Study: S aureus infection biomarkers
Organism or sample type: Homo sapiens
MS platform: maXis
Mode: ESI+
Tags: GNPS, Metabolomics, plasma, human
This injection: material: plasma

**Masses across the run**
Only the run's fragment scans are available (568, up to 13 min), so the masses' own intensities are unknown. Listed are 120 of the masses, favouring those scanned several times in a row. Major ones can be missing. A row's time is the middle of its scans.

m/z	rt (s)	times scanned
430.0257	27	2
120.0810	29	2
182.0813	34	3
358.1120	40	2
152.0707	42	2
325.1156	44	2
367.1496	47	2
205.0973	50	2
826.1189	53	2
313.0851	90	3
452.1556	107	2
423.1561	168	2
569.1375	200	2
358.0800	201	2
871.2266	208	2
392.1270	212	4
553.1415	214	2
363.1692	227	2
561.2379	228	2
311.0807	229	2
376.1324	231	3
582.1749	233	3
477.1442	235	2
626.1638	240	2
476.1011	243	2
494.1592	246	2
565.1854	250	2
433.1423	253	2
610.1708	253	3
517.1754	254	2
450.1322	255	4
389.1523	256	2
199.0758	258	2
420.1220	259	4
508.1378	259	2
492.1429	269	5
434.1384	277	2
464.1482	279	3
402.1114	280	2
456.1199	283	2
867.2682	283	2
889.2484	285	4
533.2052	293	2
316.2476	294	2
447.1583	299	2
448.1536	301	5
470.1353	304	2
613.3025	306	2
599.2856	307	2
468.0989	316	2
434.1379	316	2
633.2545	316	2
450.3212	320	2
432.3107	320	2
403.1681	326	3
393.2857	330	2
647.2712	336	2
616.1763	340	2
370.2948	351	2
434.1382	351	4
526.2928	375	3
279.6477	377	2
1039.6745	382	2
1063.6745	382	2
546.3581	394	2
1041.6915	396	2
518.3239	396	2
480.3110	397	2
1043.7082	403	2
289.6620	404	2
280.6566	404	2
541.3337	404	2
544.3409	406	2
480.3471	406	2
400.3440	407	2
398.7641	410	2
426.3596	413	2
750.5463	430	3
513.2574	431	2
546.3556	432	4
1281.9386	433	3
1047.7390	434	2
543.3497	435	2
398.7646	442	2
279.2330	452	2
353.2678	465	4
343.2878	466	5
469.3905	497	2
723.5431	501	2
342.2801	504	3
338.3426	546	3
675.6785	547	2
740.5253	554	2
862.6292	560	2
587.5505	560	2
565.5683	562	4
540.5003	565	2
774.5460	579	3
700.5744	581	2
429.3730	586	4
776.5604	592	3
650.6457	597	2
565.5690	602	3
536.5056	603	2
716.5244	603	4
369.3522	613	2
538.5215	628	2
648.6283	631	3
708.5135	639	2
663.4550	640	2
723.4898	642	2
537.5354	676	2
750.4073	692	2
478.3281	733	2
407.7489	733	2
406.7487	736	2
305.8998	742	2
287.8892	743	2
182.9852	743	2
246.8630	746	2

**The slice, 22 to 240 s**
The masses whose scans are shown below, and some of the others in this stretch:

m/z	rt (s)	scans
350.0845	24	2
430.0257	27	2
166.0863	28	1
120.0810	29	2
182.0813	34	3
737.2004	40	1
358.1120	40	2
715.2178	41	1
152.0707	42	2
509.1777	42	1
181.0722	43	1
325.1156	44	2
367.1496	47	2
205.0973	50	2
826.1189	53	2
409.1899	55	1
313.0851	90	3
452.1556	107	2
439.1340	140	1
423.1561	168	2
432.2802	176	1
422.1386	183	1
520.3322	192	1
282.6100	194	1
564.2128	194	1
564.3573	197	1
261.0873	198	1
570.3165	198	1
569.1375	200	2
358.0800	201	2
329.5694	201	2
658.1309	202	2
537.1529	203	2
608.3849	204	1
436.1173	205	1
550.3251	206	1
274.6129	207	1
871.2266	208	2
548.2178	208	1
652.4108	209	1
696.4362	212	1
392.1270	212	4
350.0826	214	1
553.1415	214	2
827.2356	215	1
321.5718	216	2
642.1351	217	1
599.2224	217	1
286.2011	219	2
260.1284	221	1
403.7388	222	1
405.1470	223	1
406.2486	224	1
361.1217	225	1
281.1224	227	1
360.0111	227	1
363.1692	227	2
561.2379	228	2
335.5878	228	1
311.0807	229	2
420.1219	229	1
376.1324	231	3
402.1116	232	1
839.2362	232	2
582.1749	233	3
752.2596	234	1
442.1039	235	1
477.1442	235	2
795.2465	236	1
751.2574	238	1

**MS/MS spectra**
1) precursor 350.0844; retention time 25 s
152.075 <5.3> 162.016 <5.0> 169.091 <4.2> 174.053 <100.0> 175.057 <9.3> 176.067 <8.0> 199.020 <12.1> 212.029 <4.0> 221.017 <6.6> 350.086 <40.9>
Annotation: [M+Na]+ of C14H17NO8; probably Acetaminophen glucuronide, CC(=O)Nc1ccc(OC2OC(C(=O)O)C(O)C(O)C2O)cc1 or a near isomer. Likely class: Organooxygen compounds.
Fragment ions:
m/z 162.016 C6H5NNaO3+
m/z 174.053 C8H9NNaO2+
m/z 199.020 C6H8NaO6+
m/z 350.086 C14H17NNaO8+ (precursor)

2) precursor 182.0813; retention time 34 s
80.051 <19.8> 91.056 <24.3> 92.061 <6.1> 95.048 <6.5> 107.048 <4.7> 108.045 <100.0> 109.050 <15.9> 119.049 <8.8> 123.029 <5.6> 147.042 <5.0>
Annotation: Ion C9H12NO3+, likely [M+H]+ of C9H11NO3; structure open.
Fragment ions:
m/z 80.051 C5H6N+
m/z 91.056 C7H7+ (C2H5NO3 lost)
m/z 95.048 C6H7O+ (C3H5NO2 lost)
m/z 107.048 C7H7O+ (C2H5NO2 lost)
m/z 108.045 C6H6NO+ (C3H6O2 lost)
m/z 119.049 C8H7O+ (CH5NO2 lost)

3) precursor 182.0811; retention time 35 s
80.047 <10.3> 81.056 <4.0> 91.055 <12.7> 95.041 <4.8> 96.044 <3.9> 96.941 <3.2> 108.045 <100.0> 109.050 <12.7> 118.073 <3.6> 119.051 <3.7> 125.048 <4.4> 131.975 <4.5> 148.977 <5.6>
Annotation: [M+H]+ of C9H11NO3, probably Tyrosine, NC(Cc1ccc(O)cc1)C(=O)O. A better scan would help confirm this.
Fragment ions:
m/z 91.055 C7H7+ benzyl/tropylium
m/z 108.045 C6H6NO+ (C3H6O2 lost)
Chance of each structure for C9H11NO3 [M+H]+:
Tyrosine, NC(Cc1ccc(O)cc1)C(=O)O: 0.81
not listed: 0.19

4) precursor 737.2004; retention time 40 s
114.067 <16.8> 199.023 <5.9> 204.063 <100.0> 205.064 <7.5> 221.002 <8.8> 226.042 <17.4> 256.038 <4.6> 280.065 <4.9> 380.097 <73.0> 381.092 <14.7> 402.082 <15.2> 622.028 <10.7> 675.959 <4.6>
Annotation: Tentatively COc1cc(NC(C)=O)ccc1OC1OC(C(=O)O)C(O)C(O)C1O or a related isomer (C15H19NO9, [2M+Na]+). Likely class: Organooxygen compounds. Another ion of the same compound would help confirm this.
Fragment ions:
m/z 204.063 C9H11NNaO3+
m/z 221.002 C3H6N2NaO8+

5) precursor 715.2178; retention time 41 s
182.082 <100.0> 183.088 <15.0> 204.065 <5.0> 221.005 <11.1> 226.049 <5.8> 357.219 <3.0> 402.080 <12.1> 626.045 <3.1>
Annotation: Appears at about the same time as scan 4, and the two masses fit one molecule, C15H19NO9, as [2M+Na]+ there and [2M+H]+ here. The ion is then C30H39N2O18+.
Fragment ions:
m/z 182.082 C9H12NO3+
m/z 204.065 C11H10NO3+
m/z 221.005 C5H5N2O8+
m/z 226.049 C13H8NO3+

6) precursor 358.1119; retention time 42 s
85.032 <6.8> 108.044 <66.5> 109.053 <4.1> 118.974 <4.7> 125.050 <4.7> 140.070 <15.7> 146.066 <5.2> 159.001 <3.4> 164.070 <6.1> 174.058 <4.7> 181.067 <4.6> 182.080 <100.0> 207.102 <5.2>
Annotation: Appears at about the same time as scan 4, and the two masses fit one molecule, C15H19NO9, as [2M+Na]+ there and [M+H]+ here. Tentatively COc1cc(NC(C)=O)ccc1OC1OC(C(=O)O)C(O)C(O)C1O or a related isomer (C15H19NO9, [M+H]+). Likely class: Organooxygen compounds.
Fragment ions:
m/z 108.044 C6H6NO+
m/z 140.070 C7H10NO2+
m/z 164.070 C9H10NO2+
m/z 182.080 C9H12NO3+
m/z 207.102 C12H15O3+

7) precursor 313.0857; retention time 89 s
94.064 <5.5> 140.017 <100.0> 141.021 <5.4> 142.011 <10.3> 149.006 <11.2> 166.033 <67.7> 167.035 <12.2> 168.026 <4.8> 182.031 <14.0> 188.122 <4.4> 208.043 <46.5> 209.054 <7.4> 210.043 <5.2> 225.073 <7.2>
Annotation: [M+H]+ of C13H16N2O5S, probably Acetaminophen mercapturate, CC(=O)Nc1ccc(O)c(SCC(NC(C)=O)C(=O)O)c1. Likely class: Carboxylic acids and derivatives.
Fragment ions:
m/z 94.064 C6H8N+
m/z 140.017 C6H6NOS+
m/z 149.006 C8H5OS+
m/z 166.033 C8H8NOS+
m/z 208.043 C10H10NO2S+
m/z 210.043 C6H12NO5S+
Chance of each structure for C13H16N2O5S [M+H]+:
Acetaminophen mercapturate, CC(=O)Nc1ccc(O)c(SCC(NC(C)=O)C(=O)O)c1: 0.78
not listed: 0.22

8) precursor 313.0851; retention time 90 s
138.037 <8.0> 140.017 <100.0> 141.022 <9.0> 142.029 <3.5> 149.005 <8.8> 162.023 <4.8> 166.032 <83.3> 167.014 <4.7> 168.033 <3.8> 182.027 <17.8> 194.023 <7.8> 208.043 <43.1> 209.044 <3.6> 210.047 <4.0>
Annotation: [M+H]+ of C13H16N2O5S, probably Acetaminophen mercapturate, CC(=O)Nc1ccc(O)c(SCC(NC(C)=O)C(=O)O)c1.
Fragment ions:
m/z 138.037 C7H8NS+
m/z 140.017 C6H6NOS+
m/z 149.005 C8H5OS+
m/z 162.023 C5H8NO3S+ (*SCC(NC(C)=O)C(=O)O)
m/z 166.032 C8H8NOS+
m/z 182.027 C8H8NO2S+ (*Sc1cc(NC(C)=O)ccc1O)
m/z 208.043 C10H10NO2S+
Chance of each structure for C13H16N2O5S [M+H]+:
Acetaminophen mercapturate, CC(=O)Nc1ccc(O)c(SCC(NC(C)=O)C(=O)O)c1: 0.78
not listed: 0.22

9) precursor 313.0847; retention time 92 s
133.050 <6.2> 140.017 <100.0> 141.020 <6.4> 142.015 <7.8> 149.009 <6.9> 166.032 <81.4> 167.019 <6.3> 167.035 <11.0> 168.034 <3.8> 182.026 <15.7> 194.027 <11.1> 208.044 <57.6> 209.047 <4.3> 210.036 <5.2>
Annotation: [M+H]+ of C13H16N2O5S, probably Acetaminophen mercapturate, CC(=O)Nc1ccc(O)c(SCC(NC(C)=O)C(=O)O)c1. Likely class: Carboxylic acids and derivatives.
Fragment ions:
m/z 133.050 C5H9O4+
m/z 140.017 C6H6NOS+
m/z 142.015 C5H4NO4+
m/z 166.032 C8H8NOS+
m/z 194.027 C9H8NO2S+
m/z 208.044 C10H10NO2S+
Chance of each structure for C13H16N2O5S [M+H]+:
Acetaminophen mercapturate, CC(=O)Nc1ccc(O)c(SCC(NC(C)=O)C(=O)O)c1: 0.79
not listed: 0.21

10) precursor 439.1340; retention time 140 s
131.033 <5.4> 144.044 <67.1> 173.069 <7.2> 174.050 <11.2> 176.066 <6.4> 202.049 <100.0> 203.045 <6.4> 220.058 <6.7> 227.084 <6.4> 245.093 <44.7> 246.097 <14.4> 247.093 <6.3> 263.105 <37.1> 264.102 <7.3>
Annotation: Mass differences fit C6H8O6 to 263.105. Candidate ion formulas, none certain: C21H24N2NaO5S+, score 0.14. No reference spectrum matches.

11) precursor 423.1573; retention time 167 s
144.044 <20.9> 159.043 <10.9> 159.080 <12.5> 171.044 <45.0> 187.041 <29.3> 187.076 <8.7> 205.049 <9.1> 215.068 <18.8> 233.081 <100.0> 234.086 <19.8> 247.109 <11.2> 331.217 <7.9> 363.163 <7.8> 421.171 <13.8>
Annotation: Candidate ion formulas, none certain: C23H23N2O6+, score 0.10. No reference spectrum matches.

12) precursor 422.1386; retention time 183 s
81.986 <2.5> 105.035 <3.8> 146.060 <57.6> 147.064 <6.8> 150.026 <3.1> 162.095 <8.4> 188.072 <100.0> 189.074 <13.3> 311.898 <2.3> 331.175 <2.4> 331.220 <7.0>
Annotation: Candidate ion formulas, none certain: C19H24N3O6S+, score 0.37. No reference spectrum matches.

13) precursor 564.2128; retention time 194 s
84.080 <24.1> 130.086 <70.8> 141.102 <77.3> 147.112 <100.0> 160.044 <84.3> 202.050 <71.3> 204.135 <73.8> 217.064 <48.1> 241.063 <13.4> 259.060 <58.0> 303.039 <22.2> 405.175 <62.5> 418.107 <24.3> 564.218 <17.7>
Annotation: By mass alone: 147.112 C6H15N2O2+, 84.080 C5H10N+. No confident formula. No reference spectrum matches.

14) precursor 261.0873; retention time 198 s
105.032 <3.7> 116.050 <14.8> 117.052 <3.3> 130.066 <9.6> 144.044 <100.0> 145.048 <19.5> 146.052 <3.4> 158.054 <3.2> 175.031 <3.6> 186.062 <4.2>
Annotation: By mass alone: 130.066 C9H8N+, 116.050 C8H6N+. No confident formula. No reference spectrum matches.

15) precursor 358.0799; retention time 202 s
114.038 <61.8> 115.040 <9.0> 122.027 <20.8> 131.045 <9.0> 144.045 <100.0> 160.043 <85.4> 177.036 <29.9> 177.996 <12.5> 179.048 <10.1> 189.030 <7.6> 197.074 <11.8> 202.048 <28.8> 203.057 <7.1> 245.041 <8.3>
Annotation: No confident formula. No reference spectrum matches.

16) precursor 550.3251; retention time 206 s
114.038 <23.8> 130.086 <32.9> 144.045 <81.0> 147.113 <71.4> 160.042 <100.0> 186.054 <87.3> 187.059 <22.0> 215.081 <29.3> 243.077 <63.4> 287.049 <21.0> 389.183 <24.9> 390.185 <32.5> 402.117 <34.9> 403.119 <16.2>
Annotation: No confident formula. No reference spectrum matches.

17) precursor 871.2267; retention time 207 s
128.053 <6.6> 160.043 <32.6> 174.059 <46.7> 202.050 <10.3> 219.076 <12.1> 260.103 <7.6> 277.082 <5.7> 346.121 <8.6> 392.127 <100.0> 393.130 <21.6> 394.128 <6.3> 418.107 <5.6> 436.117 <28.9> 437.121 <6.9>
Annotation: Ion C38H43N6O14S2+, likely [2M+H]+ of C19H21N3O7S; structure open. Another ion of the same compound would help confirm this.
Fragment ions:
m/z 128.053 C6H10NS+
m/z 160.043 C6H10NO2S+
m/z 174.059 C7H12NO2S+
m/z 219.076 C11H11N2O3+

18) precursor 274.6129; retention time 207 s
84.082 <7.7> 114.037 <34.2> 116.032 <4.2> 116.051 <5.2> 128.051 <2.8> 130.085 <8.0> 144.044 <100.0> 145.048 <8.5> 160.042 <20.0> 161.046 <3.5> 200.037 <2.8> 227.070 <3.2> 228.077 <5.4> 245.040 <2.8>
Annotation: No confident formula. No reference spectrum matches.

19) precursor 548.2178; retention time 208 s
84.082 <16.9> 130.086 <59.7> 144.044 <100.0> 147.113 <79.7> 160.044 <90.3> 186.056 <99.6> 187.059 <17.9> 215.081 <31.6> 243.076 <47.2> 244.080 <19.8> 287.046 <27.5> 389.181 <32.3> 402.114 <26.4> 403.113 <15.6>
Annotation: By mass alone: 84.082 C5H10N+. No confident formula. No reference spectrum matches.

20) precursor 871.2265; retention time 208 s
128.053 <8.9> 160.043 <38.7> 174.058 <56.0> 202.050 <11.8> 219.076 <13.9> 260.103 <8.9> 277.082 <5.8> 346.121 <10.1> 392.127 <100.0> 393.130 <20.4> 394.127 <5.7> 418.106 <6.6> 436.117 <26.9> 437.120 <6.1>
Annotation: Ion C38H43N6O14S2+, likely [2M+H]+ of C19H21N3O7S; structure open. Another ion of the same compound would help confirm this.
Fragment ions:
m/z 128.053 C6H10NS+
m/z 160.043 C6H10NO2S+
m/z 174.058 C7H12NO2S+
m/z 219.076 C11H11N2O3+

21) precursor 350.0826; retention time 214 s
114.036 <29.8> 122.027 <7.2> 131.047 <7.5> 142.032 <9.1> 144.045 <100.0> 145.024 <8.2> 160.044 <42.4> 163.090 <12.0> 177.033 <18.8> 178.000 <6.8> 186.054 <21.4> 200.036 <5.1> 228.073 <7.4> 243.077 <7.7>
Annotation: Candidate ion formulas, none certain: C15H16N3O5S+, score 0.21. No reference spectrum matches.

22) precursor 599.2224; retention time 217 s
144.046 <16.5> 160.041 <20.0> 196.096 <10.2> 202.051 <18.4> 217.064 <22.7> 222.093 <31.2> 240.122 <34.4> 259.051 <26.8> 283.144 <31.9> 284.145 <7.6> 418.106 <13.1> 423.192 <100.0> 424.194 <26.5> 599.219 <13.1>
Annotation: Ion C30H35N2O11+, likely [M+H]+ of C30H34N2O11; structure open. A better scan would help confirm this.
Fragment ions:
m/z 144.046 C9H6NO+
m/z 160.041 C9H6NO2+
m/z 202.051 C11H8NO3+
m/z 217.064 C16H9O+
m/z 222.093 C15H12NO+
m/z 240.122 C12H18NO4+
m/z 283.144 C17H19N2O2+
m/z 423.192 C24H27N2O5+
m/z 599.219 C30H35N2O11+ (precursor)

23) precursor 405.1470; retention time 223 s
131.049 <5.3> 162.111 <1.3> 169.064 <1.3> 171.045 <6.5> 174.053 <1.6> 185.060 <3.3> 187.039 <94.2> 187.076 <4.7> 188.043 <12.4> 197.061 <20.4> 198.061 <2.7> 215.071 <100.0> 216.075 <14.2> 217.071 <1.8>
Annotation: Tentative composition C23H21N2O5+.
Fragment ions:
m/z 131.049 C9H7O+
m/z 171.045 C11H7O2+
m/z 187.039 C11H7O3+
m/z 187.076 C12H11O2+
m/z 197.061 C13H9O2+
m/z 215.071 C13H11O3+

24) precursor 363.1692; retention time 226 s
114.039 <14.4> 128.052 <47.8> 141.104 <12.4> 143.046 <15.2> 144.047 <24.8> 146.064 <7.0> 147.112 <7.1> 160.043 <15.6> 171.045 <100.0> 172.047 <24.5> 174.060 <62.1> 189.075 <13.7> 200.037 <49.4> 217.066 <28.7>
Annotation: By mass alone: 147.112 C6H15N2O2+, 141.104 C7H13N2O+. No confident formula. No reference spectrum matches.

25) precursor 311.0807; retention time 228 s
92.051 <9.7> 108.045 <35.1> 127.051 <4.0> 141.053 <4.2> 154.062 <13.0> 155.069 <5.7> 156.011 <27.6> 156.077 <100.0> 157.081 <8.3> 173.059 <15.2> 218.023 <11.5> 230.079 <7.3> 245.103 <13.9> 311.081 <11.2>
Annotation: [M+H]+ of C12H14N4O4S, probably Sulfadimethoxine, COc1cc(NS(=O)(=O)c2ccc(N)cc2)nc(OC)n1.
Fragment ions:
m/z 92.051 C6H6N+ (*c1ccc(N)cc1)
m/z 108.045 C6H6NO+
m/z 127.051 C5H7N2O2+
m/z 154.062 C6H8N3O2+ (*Nc1cc(OC)nc(OC)n1)
m/z 156.011 C6H6NO2S+ (*S(=O)(=O)c1ccc(N)cc1)
m/z 156.077 C6H10N3O2+ (*Nc1cc(OC)nc(OC)n1)
m/z 218.023 C6H8N3O4S+ (*S(=O)(=O)Nc1cc(OC)nc(OC)n1)
m/z 245.103 C12H13N4O2+ (H2O2S lost)
m/z 311.081 C12H15N4O4S+ (precursor)
Chance of each structure for C12H14N4O4S [M+H]+:
Sulfadimethoxine, COc1cc(NS(=O)(=O)c2ccc(N)cc2)nc(OC)n1: 0.79
sulphamoprine, COc1cc(OC)nc(NS(=O)(=O)c2ccc(N)cc2)n1: 0.09
Sulfadoxine, COc1ncnc(NS(=O)(=O)c2ccc(N)cc2)c1OC: 0.05
not listed: 0.07

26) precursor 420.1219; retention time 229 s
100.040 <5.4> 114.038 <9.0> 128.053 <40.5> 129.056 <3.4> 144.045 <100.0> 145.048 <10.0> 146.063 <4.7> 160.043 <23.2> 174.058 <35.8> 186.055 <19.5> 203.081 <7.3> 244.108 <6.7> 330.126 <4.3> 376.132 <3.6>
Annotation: [M+H]+ of C19H21N3O6S, probably Cc1onc(-c2ccccc2)c1C(=O)NC(C(=O)O)C1NC(C(=O)O)C(C)(C)S1.
Fragment ions:
m/z 100.040 C4H6NO2+
m/z 114.038 C5H8NS+
m/z 128.053 C6H10NS+
m/z 144.045 C9H6NO+
m/z 146.063 C6H12NOS+
m/z 160.043 C6H10NO2S+ (*C1NC(C(=O)O)C(C)(C)S1)
m/z 174.058 C7H12NO2S+
m/z 203.081 C11H11N2O2+ (*NC(=O)c1c(-c2ccccc2)noc1C)
m/z 244.108 C13H14N3O2+
m/z 330.126 C17H20N3O2S+ (C2H2O4 lost)
Chance of each structure for C19H21N3O6S [M+H]+:
Cc1onc(-c2ccccc2)c1C(=O)NC(C(=O)O)C1NC(C(=O)O)C(C)(C)S1: 0.86
not listed: 0.14

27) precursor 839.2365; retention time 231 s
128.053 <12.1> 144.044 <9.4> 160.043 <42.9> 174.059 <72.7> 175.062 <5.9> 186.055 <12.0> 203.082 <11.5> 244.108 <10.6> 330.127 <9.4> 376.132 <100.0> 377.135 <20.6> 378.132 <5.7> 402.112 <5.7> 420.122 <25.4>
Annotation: Appears at about the same time as scan 26, and together they fit one molecule, C19H21N3O6S, as [M+H]+ there and [2M+H]+ here. [2M+H]+ of C19H21N3O6S; best candidate, uncertain: Cc1onc(-c2ccccc2)c1C(=O)NC(C(=O)O)C1NC(C(=O)O)C(C)(C)S1. Another ion of the same compound would help confirm this.
Fragment ions:
m/z 128.053 C6H10NS+
m/z 144.044 C9H6NO+
m/z 160.043 C6H10NO2S+
m/z 174.059 C7H12NO2S+
m/z 203.082 C11H11N2O2+

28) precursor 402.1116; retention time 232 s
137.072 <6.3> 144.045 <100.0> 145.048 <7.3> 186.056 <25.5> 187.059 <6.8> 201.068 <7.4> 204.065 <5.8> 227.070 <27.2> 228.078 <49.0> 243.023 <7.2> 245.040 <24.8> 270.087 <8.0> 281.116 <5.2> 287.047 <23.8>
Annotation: [M+H]+ of C19H19N3O5S; probably oxacillin, Cc1onc(-c2ccccc2)c1C(=O)NC1C(=O)N2C1SC(C)(C)C2C(=O)O or a near isomer. Likely class: Carboxylic acids and derivatives.
Fragment ions:
m/z 137.072 C7H9N2O+
m/z 144.045 C9H6NO+
m/z 201.068 C11H9N2O2+
m/z 204.065 C11H10NO3+
m/z 228.078 C12H10N3O2+
m/z 243.023 C12H7N2O2S+
m/z 270.087 C14H12N3O3+
Chance of each structure for C19H19N3O5S [M+H]+:
oxacillin, Cc1onc(-c2ccccc2)c1C(=O)NC1C(=O)N2C1SC(C)(C)C2C(=O)O: 0.31
Cc1onc(-c2ccccc2)c1C1=NC(C(=O)O)C2SC(C)(C)C(C(=O)O)N12: 0.28
not listed: 0.41

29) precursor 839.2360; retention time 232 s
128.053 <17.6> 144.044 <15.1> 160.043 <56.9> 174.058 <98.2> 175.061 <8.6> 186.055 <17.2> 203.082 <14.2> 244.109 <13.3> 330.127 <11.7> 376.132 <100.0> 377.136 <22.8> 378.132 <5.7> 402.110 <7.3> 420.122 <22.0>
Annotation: Elutes with scan 26, and the two masses fit one molecule, C19H21N3O6S, as [M+H]+ there and [2M+H]+ here. [2M+H]+ of C19H21N3O6S; best candidate, uncertain: Cc1onc(-c2ccccc2)c1C(=O)NC(C(=O)O)C1NC(C(=O)O)C(C)(C)S1. Another ion of the same compound would help confirm this.
Fragment ions:
m/z 128.053 C6H10NS+
m/z 144.044 C9H6NO+
m/z 160.043 C6H10NO2S+
m/z 174.058 C7H12NO2S+
m/z 203.082 C11H11N2O2+

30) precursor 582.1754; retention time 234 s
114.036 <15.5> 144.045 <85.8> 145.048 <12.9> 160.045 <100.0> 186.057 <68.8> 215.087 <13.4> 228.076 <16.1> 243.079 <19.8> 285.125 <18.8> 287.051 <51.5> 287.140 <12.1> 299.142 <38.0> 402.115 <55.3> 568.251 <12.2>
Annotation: Ion C25H32N3O11S+, likely [M+H]+ of C25H31N3O11S; structure open. Likely class: Carboxylic acids and derivatives.
Fragment ions:
m/z 114.036 C5H8NS+
m/z 144.045 C9H6NO+
m/z 186.057 C11H8NO2+
m/z 228.076 C12H10N3O2+
m/z 285.125 C16H17N2O3+
m/z 287.140 C16H19N2O3+
Chance of each structure for C25H31N3O11S [M+H]+:
Cc1onc(-c2ccccc2)c1C(=O)NC(C(=O)OC1OC(CO)C(O)C(O)C1O)C1NC(C(=O)O)C(C)(C)S1 (in silico): 0.11
Cc1onc(-c2ccccc2)c1C(=O)NC(C(=O)O)C1NC(C(=O)OC2OC(CO)C(O)C(O)C2O)C(C)(C)S1 (in silico): 0.08
not listed: 0.81

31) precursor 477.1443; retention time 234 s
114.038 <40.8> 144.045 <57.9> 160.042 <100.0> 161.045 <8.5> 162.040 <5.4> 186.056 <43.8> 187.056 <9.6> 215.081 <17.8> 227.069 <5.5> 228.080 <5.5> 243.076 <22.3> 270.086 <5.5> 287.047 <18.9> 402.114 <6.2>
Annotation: Ion C21H25N4O7S+, likely [M+H]+ of C21H24N4O7S; structure open. Likely class: Carboxylic acids and derivatives.
Fragment ions:
m/z 114.038 C5H8NS+
m/z 144.045 C9H6NO+
m/z 160.042 C6H10NO2S+
m/z 162.040 C5H8NO5+
m/z 402.114 C19H20N3O5S+ (C2H5NO2 lost)
Chance of each structure for C21H24N4O7S [M+H]+:
Cc1onc(-c2ccccc2)c1C(=O)NC(C(=O)NCC(=O)O)C1NC(C(=O)O)C(C)(C)S1 (in silico): 0.21
not listed: 0.79

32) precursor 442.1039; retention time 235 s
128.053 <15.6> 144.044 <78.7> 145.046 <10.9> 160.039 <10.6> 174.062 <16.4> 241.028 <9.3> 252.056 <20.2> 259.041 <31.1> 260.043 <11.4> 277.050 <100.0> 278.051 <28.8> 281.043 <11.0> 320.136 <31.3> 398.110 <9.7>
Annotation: No confident formula. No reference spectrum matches.

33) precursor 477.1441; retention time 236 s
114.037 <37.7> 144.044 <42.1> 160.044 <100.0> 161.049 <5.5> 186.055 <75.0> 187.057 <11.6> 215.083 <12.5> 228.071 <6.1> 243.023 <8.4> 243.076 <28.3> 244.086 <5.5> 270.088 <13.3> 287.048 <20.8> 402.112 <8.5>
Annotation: Ion C21H25N4O7S+, likely [M+H]+ of C21H24N4O7S; structure open.
Fragment ions:
m/z 114.037 C5H8NS+
m/z 144.044 C9H6NO+
m/z 160.044 C6H10NO2S+
m/z 270.088 C14H12N3O3+
m/z 402.112 C19H20N3O5S+ (C2H5NO2 lost)
Chance of each structure for C21H24N4O7S [M+H]+:
Cc1onc(-c2ccccc2)c1C(=O)NC(C(=O)NCC(=O)O)C1NC(C(=O)O)C(C)(C)S1 (in silico): 0.21
not listed: 0.79

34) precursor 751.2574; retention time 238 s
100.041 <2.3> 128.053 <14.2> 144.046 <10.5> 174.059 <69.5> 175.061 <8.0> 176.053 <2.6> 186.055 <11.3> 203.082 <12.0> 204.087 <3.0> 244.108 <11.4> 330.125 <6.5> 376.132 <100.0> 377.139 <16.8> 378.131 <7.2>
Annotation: [2M+H]+ of C18H21N3O4S; best candidate, uncertain: Cc1onc(-c2ccccc2)c1C(=O)NCC1NC(C(=O)O)C(C)(C)S1. Another ion of the same compound would help confirm this.
Fragment ions:
m/z 128.053 C6H10NS+
m/z 144.046 C9H6NO+
m/z 174.059 C7H12NO2S+
m/z 203.082 C11H11N2O2+

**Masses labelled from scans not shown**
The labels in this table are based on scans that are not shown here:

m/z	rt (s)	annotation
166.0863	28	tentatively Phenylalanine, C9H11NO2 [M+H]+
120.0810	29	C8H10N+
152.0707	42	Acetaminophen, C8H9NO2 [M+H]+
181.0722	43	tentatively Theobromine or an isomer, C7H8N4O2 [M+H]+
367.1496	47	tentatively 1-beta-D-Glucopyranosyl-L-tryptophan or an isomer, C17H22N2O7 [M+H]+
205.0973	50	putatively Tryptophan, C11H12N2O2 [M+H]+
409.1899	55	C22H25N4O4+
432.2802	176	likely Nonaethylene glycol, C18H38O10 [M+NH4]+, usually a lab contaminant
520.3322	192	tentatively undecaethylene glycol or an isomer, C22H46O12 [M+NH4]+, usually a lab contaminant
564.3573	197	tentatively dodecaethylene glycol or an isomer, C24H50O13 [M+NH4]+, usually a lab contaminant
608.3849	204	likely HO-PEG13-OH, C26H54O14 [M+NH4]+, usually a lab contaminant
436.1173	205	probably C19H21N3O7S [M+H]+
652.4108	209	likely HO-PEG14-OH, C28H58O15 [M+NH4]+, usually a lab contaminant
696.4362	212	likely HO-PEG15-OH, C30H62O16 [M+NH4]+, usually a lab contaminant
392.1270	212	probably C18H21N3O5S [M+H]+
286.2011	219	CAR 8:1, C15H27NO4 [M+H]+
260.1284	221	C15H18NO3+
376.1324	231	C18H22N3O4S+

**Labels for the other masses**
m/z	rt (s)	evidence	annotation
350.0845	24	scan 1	likely Acetaminophen glucuronide or an isomer, C14H17NO8 [M+Na]+
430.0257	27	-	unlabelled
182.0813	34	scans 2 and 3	likely Tyrosine, C9H11NO3 [M+H]+
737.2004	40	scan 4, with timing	probably [2M+Na]+ of the molecule that gives 358.1120 (tentatively COc1cc(NC(C)=O)ccc1OC1OC(C(=O)O)C(O)C(O)C1O or an isomer)
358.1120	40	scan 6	tentatively COc1cc(NC(C)=O)ccc1OC1OC(C(=O)O)C(O)C(O)C1O or an isomer, C15H19NO9 [M+H]+
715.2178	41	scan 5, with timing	probably [2M+H]+ of the molecule that gives 358.1120 (tentatively COc1cc(NC(C)=O)ccc1OC1OC(C(=O)O)C(O)C(O)C1O or an isomer)
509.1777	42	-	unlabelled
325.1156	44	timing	probably [2M+Na]+ of the molecule that gives 152.0707 (Acetaminophen)
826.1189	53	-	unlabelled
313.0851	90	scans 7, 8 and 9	likely Acetaminophen mercapturate, C13H16N2O5S [M+H]+
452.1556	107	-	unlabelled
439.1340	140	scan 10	unlabelled
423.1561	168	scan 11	unlabelled
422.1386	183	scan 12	unlabelled
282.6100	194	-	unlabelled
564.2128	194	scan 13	unlabelled
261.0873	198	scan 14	unlabelled
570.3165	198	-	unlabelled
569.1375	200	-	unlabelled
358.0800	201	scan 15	unlabelled
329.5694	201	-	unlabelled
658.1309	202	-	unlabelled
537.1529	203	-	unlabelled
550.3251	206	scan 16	unlabelled
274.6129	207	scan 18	unlabelled
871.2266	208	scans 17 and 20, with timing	probably [2M+H]+ of the molecule that gives 436.1173 (C19H21N3O7S)
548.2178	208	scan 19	unlabelled
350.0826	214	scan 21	unlabelled
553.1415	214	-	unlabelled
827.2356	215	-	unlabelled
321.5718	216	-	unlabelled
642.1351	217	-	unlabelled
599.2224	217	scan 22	probably C30H34N2O11 [M+H]+
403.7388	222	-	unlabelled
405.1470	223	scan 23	tentatively C23H21N2O5+
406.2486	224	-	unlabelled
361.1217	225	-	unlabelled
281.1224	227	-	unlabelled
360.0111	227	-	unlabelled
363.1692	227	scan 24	unlabelled
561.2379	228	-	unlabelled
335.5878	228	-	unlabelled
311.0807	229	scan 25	likely Sulfadimethoxine, C12H14N4O4S [M+H]+, often an added standard
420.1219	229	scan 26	likely Cc1onc(-c2ccccc2)c1C(=O)NC(C(=O)O)C1NC(C(=O)O)C(C)(C)S1, C19H21N3O6S [M+H]+
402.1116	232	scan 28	likely oxacillin or an isomer, C19H19N3O5S [M+H]+
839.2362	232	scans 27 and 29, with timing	probably [2M+H]+ of the molecule that gives 420.1219 (C19H21N3O6S)
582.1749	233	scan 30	probably C25H31N3O11S [M+H]+
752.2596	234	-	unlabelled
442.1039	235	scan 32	unlabelled
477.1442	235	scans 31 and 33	probably C21H24N4O7S [M+H]+
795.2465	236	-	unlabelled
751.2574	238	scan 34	tentatively Cc1onc(-c2ccccc2)c1C(=O)NCC1NC(C(=O)O)C(C)(C)S1, C18H21N3O4S [2M+H]+

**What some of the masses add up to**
- At 40 s, 3 masses probably come from one molecule, tentatively COc1cc(NC(C)=O)ccc1OC1OC(C(=O)O)C(O)C(O)C1O or an isomer (C15H19NO9): 358.1120 [M+H]+, 715.2178 [2M+H]+ and 737.2004 [2M+Na]+.
- At 42 s, 2 masses probably come from one molecule, Acetaminophen (C8H9NO2): 152.0707 [M+H]+ and 325.1156 [2M+Na]+.
- At 205 s, 2 masses probably come from one molecule, C19H21N3O7S: 436.1173 [M+H]+ and 871.2266 [2M+H]+.
- At 229 s, 2 masses probably come from one molecule, likely Cc1onc(-c2ccccc2)c1C(=O)NC(C(=O)O)C1NC(C(=O)O)C(C)(C)S1 (C19H21N3O6S): 420.1219 [M+H]+ and 839.2362 [2M+H]+.